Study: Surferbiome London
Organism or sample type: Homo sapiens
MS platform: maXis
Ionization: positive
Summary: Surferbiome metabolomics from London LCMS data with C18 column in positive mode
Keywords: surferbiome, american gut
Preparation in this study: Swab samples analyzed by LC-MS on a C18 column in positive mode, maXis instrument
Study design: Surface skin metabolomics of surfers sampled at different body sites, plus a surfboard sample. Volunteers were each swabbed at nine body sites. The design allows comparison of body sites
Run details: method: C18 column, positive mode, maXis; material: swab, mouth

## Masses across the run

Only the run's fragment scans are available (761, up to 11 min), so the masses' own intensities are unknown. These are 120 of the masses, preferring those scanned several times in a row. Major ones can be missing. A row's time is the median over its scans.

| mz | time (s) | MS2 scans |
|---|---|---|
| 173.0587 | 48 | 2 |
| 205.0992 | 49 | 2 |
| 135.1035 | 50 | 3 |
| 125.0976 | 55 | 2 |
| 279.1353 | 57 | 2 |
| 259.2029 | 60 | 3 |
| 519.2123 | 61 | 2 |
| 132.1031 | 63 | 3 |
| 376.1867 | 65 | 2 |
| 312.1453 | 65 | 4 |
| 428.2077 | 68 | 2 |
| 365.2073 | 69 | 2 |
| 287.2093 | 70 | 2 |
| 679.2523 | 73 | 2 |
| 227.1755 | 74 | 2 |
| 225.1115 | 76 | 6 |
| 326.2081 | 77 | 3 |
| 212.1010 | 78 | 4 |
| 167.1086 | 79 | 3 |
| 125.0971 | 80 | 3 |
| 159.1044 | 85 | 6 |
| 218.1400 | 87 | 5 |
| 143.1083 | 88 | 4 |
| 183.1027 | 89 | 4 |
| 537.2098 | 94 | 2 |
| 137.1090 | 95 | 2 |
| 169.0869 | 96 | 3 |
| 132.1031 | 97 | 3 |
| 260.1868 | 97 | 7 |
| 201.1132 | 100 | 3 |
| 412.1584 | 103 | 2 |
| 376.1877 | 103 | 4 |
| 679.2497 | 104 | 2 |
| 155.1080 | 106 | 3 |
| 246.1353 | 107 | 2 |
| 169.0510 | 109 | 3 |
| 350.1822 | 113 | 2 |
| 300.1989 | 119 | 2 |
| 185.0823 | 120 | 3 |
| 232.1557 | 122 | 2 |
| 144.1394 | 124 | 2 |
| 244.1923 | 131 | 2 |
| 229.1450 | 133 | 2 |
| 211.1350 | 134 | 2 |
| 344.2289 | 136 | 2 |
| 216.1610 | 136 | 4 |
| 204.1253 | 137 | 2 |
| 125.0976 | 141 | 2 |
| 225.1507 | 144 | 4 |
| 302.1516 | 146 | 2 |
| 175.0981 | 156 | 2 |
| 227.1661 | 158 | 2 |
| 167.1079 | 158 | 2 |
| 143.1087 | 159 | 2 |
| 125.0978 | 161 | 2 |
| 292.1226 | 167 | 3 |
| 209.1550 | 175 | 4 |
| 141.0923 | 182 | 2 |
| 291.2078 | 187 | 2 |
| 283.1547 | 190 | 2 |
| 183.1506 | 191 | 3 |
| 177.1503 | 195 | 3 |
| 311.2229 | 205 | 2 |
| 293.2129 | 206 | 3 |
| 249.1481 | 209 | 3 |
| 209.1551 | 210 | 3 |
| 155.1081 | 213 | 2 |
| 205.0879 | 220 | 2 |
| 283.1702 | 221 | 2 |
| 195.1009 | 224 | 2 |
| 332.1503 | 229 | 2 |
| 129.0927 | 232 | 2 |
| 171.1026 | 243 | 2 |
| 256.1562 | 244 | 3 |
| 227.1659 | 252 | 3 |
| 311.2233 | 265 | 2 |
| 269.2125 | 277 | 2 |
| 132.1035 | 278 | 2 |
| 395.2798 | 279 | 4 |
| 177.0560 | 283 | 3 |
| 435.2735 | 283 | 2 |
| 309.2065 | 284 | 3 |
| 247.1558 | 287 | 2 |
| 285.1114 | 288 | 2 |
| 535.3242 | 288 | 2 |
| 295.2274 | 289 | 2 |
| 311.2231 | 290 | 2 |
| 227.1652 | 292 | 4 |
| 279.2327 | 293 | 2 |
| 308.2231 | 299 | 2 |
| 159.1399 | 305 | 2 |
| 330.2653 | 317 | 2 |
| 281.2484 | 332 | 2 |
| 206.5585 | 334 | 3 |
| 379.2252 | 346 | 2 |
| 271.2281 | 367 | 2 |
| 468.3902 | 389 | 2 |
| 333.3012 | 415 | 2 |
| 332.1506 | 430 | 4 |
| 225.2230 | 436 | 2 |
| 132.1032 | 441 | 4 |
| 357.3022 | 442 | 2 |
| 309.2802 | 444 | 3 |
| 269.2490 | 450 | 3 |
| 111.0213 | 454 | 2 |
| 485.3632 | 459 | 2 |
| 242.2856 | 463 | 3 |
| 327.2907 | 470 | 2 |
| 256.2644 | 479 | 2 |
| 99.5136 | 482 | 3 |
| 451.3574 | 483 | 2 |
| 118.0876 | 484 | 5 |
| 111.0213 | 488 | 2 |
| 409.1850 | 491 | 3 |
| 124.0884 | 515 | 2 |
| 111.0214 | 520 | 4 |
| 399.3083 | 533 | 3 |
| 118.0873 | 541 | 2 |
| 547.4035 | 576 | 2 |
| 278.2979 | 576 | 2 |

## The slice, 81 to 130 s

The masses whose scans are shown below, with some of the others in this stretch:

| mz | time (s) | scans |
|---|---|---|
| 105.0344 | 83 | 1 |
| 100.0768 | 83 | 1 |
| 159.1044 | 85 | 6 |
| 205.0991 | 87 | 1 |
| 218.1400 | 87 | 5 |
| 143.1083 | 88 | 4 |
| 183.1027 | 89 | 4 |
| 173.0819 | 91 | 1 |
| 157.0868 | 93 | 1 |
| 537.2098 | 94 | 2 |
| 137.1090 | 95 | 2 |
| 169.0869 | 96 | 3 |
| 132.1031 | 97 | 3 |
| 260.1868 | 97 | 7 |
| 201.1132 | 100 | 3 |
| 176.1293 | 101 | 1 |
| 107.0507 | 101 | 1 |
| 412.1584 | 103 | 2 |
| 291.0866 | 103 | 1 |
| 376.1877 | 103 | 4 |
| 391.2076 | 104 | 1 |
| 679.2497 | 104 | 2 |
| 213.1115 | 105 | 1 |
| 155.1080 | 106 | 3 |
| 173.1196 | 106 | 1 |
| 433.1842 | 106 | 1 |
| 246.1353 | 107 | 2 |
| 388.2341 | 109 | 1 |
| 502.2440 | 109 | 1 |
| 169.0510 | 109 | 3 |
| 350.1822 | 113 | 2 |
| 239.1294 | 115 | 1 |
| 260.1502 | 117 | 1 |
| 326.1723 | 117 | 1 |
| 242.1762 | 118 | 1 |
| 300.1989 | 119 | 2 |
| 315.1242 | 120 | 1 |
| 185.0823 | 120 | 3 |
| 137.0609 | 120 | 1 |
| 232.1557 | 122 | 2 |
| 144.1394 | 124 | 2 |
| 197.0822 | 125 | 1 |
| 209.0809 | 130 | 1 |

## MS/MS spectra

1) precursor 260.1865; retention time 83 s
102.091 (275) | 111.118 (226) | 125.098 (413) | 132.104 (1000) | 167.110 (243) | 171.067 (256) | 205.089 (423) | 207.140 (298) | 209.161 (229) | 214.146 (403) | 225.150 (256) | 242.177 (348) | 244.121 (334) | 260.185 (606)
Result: Best ion formula, uncertain: C13H26NO4+. Some main peaks are unassigned, so the spectrum may be mixed.

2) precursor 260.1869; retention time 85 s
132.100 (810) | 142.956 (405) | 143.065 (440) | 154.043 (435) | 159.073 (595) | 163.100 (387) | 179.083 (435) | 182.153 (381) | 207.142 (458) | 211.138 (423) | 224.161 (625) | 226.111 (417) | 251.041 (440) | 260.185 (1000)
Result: Best ion formula, uncertain: C13H26NO4+. This spectrum alone may not be enough to confirm it. Some main peaks are unassigned, so the spectrum may be mixed.

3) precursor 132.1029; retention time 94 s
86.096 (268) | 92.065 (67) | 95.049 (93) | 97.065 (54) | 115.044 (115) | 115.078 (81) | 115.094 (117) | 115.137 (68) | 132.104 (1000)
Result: Precursor loses H2O + NH3 to 97.065, CH2O2 to 86.096. By mass alone: 86.096 C5H12N+. Commonly read as 86.096 (leucine or isoleucine immonium), though other structures fit.

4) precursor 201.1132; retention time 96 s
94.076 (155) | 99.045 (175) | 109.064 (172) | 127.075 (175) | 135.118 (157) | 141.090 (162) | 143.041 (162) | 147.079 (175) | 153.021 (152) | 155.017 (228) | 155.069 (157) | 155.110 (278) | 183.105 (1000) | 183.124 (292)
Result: Best ion formula, uncertain: C10H17O4+.

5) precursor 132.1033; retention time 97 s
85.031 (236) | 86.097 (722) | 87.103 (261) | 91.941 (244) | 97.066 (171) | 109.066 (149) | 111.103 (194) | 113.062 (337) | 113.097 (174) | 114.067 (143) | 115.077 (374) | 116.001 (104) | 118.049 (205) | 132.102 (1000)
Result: Precursor loses NH3 to 115.077, H2O + NH3 to 97.066, CH2O2 to 86.097.

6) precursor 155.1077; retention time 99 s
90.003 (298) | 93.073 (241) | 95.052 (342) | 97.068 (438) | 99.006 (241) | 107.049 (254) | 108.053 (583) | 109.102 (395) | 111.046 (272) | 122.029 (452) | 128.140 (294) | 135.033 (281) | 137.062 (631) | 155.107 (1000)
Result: Best ion formula, uncertain: C9H15O2+. This scan alone may not settle the call. Some main peaks are unassigned, so the spectrum may be mixed.

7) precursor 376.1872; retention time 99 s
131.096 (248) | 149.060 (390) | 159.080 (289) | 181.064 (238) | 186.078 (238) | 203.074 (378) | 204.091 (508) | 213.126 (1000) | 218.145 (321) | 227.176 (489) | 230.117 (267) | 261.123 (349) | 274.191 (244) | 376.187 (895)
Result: Best ion formula, uncertain: C19H26N3O5+. This spectrum alone may not be enough to confirm it.

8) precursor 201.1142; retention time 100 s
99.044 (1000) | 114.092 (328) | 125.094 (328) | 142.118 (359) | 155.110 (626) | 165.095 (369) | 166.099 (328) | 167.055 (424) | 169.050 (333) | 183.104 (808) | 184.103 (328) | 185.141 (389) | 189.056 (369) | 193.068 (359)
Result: By mass alone: 99.044 C5H7O2+.

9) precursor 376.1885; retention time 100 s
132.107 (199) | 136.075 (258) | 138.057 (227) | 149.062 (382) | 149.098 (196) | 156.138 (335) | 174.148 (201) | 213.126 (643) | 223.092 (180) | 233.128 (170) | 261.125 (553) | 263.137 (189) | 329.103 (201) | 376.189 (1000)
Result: By mass alone: 156.138 C9H18NO+.

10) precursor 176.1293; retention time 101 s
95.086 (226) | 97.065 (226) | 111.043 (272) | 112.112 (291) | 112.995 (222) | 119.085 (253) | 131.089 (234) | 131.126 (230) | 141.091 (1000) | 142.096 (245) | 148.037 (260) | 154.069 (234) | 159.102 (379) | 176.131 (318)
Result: Composition C8H18NO3+; not identified further. This scan alone may not settle the call.

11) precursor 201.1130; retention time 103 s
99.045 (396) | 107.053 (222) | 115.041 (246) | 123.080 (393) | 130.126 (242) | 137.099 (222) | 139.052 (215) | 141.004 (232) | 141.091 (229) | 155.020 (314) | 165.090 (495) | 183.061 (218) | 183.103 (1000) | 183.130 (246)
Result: Precursor loses C2H4O2 to 141.091. By mass alone: 123.080 C8H11O+.

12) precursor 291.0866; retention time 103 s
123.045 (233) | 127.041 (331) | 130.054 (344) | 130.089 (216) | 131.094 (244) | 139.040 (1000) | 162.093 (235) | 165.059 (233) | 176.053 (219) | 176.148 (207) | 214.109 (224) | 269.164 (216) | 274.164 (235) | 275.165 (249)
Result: Best ion formula, uncertain: C15H15O6+. Some main peaks are unassigned, so the spectrum may be mixed.

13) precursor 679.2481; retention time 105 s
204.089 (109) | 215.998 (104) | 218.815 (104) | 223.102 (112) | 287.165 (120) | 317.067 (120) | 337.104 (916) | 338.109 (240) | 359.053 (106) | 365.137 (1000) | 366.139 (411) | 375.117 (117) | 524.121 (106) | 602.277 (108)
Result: No annotation.

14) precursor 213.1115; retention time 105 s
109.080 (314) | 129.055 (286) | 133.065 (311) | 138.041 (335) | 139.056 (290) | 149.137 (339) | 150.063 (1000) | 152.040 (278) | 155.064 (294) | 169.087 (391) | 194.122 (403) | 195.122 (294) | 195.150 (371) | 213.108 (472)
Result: Best ion formula, uncertain: C11H17O4+. This scan alone may not settle the call. Some main peaks are unassigned, so the spectrum may be mixed.

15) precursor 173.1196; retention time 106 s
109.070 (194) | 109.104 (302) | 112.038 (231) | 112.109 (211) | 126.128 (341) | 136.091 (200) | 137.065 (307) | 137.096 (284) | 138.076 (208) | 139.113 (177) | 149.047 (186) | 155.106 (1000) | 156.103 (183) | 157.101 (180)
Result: Precursor loses CH2O2 + H2O to 109.104. By mass alone: 157.101 C12H13+.

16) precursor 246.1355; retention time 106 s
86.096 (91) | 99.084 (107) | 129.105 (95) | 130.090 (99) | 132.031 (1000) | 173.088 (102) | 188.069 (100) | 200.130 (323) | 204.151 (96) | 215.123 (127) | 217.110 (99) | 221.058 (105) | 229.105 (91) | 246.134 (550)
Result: Best ion formula, uncertain: C11H20NO5+. This scan alone may not settle the call. Some main peaks are unassigned, so the spectrum may be mixed.

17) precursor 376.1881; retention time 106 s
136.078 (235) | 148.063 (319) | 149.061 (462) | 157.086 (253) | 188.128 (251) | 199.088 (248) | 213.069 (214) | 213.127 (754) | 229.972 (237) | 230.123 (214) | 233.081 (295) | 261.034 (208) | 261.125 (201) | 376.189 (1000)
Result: By mass alone: 157.086 C8H13O3+.

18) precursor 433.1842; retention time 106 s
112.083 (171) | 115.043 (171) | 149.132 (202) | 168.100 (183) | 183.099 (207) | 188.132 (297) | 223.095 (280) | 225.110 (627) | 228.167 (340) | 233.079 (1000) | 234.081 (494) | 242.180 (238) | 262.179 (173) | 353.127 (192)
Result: Best ion formula, uncertain: C21H30NaO8+.

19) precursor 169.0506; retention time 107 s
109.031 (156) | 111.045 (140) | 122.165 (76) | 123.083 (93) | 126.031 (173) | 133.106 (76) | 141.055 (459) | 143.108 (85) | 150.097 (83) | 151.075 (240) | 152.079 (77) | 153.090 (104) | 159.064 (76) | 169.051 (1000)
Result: Precursor loses CO to 141.055.

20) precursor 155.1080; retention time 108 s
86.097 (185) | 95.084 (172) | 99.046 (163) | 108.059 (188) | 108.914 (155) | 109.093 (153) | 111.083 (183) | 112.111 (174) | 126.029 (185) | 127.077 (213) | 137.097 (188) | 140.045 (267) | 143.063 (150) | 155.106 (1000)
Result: Precursor loses H2O to 137.097, C4H8 to 99.046.

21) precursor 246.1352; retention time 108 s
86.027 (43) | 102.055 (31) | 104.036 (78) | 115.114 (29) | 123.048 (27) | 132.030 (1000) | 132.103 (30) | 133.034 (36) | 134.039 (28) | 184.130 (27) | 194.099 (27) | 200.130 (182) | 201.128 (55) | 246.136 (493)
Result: Best ion formula, uncertain: C11H20NO5+. This scan alone may not settle the call.

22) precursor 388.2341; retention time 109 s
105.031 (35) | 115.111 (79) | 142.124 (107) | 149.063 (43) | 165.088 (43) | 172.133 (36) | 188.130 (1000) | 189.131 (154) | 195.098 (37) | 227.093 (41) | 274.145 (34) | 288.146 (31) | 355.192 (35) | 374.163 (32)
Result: Best ion formula, uncertain: C19H34NO7+. This scan alone may not settle the call.

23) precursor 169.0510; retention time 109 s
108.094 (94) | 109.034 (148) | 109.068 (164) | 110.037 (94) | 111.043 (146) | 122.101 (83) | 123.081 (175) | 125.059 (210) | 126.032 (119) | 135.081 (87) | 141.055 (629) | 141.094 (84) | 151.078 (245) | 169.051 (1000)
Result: Precursor loses CO to 141.055.

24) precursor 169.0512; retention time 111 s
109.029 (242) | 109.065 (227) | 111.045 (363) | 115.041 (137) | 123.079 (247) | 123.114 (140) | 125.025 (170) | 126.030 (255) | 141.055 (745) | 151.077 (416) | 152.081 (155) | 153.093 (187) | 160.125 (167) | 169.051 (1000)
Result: Precursor loses CO to 141.055, C2H4O2 to 109.029. By mass alone: 109.065 C7H9O+, 109.029 C6H5O2+.

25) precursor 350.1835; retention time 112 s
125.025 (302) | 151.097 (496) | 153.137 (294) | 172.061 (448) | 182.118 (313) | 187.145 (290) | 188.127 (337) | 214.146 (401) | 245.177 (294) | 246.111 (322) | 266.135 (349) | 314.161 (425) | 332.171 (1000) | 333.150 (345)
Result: Precursor loses H2O to 332.171, 2 H2O to 314.161. By mass alone: 153.137 C9H17N2+.

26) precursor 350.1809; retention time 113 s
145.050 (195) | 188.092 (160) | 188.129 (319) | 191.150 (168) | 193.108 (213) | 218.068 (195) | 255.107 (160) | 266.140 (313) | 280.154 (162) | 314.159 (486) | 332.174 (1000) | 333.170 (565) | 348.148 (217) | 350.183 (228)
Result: Best ion formula, uncertain: C15H28NO8+. This scan alone may not settle the call.

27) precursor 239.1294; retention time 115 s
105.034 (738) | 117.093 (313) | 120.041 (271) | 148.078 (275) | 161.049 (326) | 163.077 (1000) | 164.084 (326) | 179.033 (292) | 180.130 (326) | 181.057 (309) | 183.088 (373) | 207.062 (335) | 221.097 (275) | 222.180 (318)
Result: Best ion formula, uncertain: C13H19O4+. This scan alone may not settle the call. Some main peaks are unassigned, so the spectrum may be mixed.

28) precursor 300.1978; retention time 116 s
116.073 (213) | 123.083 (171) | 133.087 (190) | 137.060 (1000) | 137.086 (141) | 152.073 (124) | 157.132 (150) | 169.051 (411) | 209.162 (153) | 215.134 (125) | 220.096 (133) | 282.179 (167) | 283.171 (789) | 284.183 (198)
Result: Precursor loses NH3 to 283.171. By mass alone: 137.060 C8H9O2+.

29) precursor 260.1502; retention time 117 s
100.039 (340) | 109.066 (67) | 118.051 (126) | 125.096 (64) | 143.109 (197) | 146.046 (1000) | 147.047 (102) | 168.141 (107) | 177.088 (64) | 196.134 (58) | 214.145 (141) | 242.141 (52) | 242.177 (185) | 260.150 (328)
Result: Best ion formula, uncertain: C12H22NO5+.

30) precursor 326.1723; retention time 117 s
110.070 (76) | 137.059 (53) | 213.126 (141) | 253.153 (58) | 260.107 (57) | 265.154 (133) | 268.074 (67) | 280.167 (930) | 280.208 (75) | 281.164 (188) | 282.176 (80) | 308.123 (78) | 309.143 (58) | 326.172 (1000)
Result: Best ion formula, uncertain: C18H25NNaO3+. Estimated probability 0.54.
Annotated peaks:
- 137.059 C8H9O2+
- 213.126 C15H17O+
- 265.154 C17H22NaO+
- 280.167 C17H23NNaO+
- 326.172 C18H25NNaO3+ (precursor)

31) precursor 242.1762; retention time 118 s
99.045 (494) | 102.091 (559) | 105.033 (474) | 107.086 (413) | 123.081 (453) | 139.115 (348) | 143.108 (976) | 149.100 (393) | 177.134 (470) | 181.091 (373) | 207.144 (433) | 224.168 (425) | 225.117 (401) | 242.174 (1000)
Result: By mass alone: 123.081 C8H11O+, 107.086 C8H11+, 102.091 C5H12NO+.

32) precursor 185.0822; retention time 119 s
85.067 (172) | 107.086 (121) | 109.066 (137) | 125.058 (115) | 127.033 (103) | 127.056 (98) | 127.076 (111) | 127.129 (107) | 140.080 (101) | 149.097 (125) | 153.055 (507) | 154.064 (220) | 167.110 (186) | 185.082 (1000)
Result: Precursor loses CH4O to 153.055.

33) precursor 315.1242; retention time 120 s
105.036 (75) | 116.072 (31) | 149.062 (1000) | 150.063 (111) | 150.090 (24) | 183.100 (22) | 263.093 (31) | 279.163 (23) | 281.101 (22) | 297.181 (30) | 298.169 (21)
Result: Best ion formula, uncertain: C18H19O5+. This scan alone may not settle the call. Some main peaks are unassigned, so the spectrum may be mixed.

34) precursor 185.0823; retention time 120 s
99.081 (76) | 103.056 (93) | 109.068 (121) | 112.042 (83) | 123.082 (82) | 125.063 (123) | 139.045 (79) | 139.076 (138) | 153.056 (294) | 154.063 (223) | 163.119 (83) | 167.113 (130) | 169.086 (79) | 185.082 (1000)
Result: Precursor loses CH4O to 153.056, CH2O2 to 139.076, C3H2O3 to 99.081. By mass alone: 169.086 C9H13O3+, 99.081 C6H11O+.

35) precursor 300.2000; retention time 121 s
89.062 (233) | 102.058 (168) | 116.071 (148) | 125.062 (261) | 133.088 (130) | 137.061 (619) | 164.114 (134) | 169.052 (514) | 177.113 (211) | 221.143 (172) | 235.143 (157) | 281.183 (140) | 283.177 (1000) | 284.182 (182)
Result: Best ion formula, uncertain: C12H30NO7+. This scan alone may not settle the call.

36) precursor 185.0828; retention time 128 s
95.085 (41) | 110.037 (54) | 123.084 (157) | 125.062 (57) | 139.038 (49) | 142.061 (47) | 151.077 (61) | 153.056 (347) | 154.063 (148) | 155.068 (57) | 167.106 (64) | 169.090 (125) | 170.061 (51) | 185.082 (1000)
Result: Precursor loses CH4O to 153.056, C2H4O2 to 125.062. By mass alone: 95.085 C7H11+.

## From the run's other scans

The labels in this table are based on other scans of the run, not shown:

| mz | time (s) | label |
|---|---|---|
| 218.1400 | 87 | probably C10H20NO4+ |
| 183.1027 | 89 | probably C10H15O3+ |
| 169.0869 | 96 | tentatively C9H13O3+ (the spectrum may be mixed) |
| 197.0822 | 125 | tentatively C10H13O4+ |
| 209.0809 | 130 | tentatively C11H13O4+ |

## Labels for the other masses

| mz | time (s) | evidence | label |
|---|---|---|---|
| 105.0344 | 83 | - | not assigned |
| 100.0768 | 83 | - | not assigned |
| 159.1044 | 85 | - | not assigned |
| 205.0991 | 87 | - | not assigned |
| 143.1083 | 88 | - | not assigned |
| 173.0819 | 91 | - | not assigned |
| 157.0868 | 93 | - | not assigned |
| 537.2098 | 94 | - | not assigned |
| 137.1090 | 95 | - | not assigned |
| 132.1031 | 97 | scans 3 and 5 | not assigned |
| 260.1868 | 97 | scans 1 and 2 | tentatively C13H26NO4+ (the spectrum may be mixed) |
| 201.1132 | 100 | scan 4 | tentatively C10H17O4+ |
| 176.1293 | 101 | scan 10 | probably C8H18NO3+ |
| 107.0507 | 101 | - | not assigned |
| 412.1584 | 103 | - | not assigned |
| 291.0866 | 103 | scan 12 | tentatively C15H15O6+ (the spectrum may be mixed) |
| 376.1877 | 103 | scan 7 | tentatively C19H26N3O5+ |
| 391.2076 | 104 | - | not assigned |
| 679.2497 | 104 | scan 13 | not assigned |
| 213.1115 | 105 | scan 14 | tentatively C11H17O4+ (the spectrum may be mixed) |
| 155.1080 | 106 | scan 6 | tentatively C9H15O2+ (the spectrum may be mixed) |
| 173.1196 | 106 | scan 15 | not assigned |
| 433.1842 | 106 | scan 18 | tentatively C21H30NaO8+ |
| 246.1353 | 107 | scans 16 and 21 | tentatively C11H20NO5+ (the spectrum may be mixed) |
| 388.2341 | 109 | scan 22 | tentatively C19H34NO7+ |
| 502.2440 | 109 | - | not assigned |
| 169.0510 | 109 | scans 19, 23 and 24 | not assigned |
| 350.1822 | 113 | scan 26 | tentatively C15H28NO8+ |
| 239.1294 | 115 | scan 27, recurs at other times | tentatively C13H19O4+ (the spectrum may be mixed) (perhaps background, or a peak's tail) |
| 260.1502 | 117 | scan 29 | tentatively C12H22NO5+ |
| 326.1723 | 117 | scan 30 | tentatively C18H25NNaO3+ |
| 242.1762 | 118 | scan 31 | not assigned |
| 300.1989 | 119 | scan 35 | tentatively C12H30NO7+ |
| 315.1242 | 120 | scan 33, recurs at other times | tentatively C18H19O5+ (the spectrum may be mixed) (perhaps background, or a peak's tail) |
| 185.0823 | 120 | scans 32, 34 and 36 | not assigned |
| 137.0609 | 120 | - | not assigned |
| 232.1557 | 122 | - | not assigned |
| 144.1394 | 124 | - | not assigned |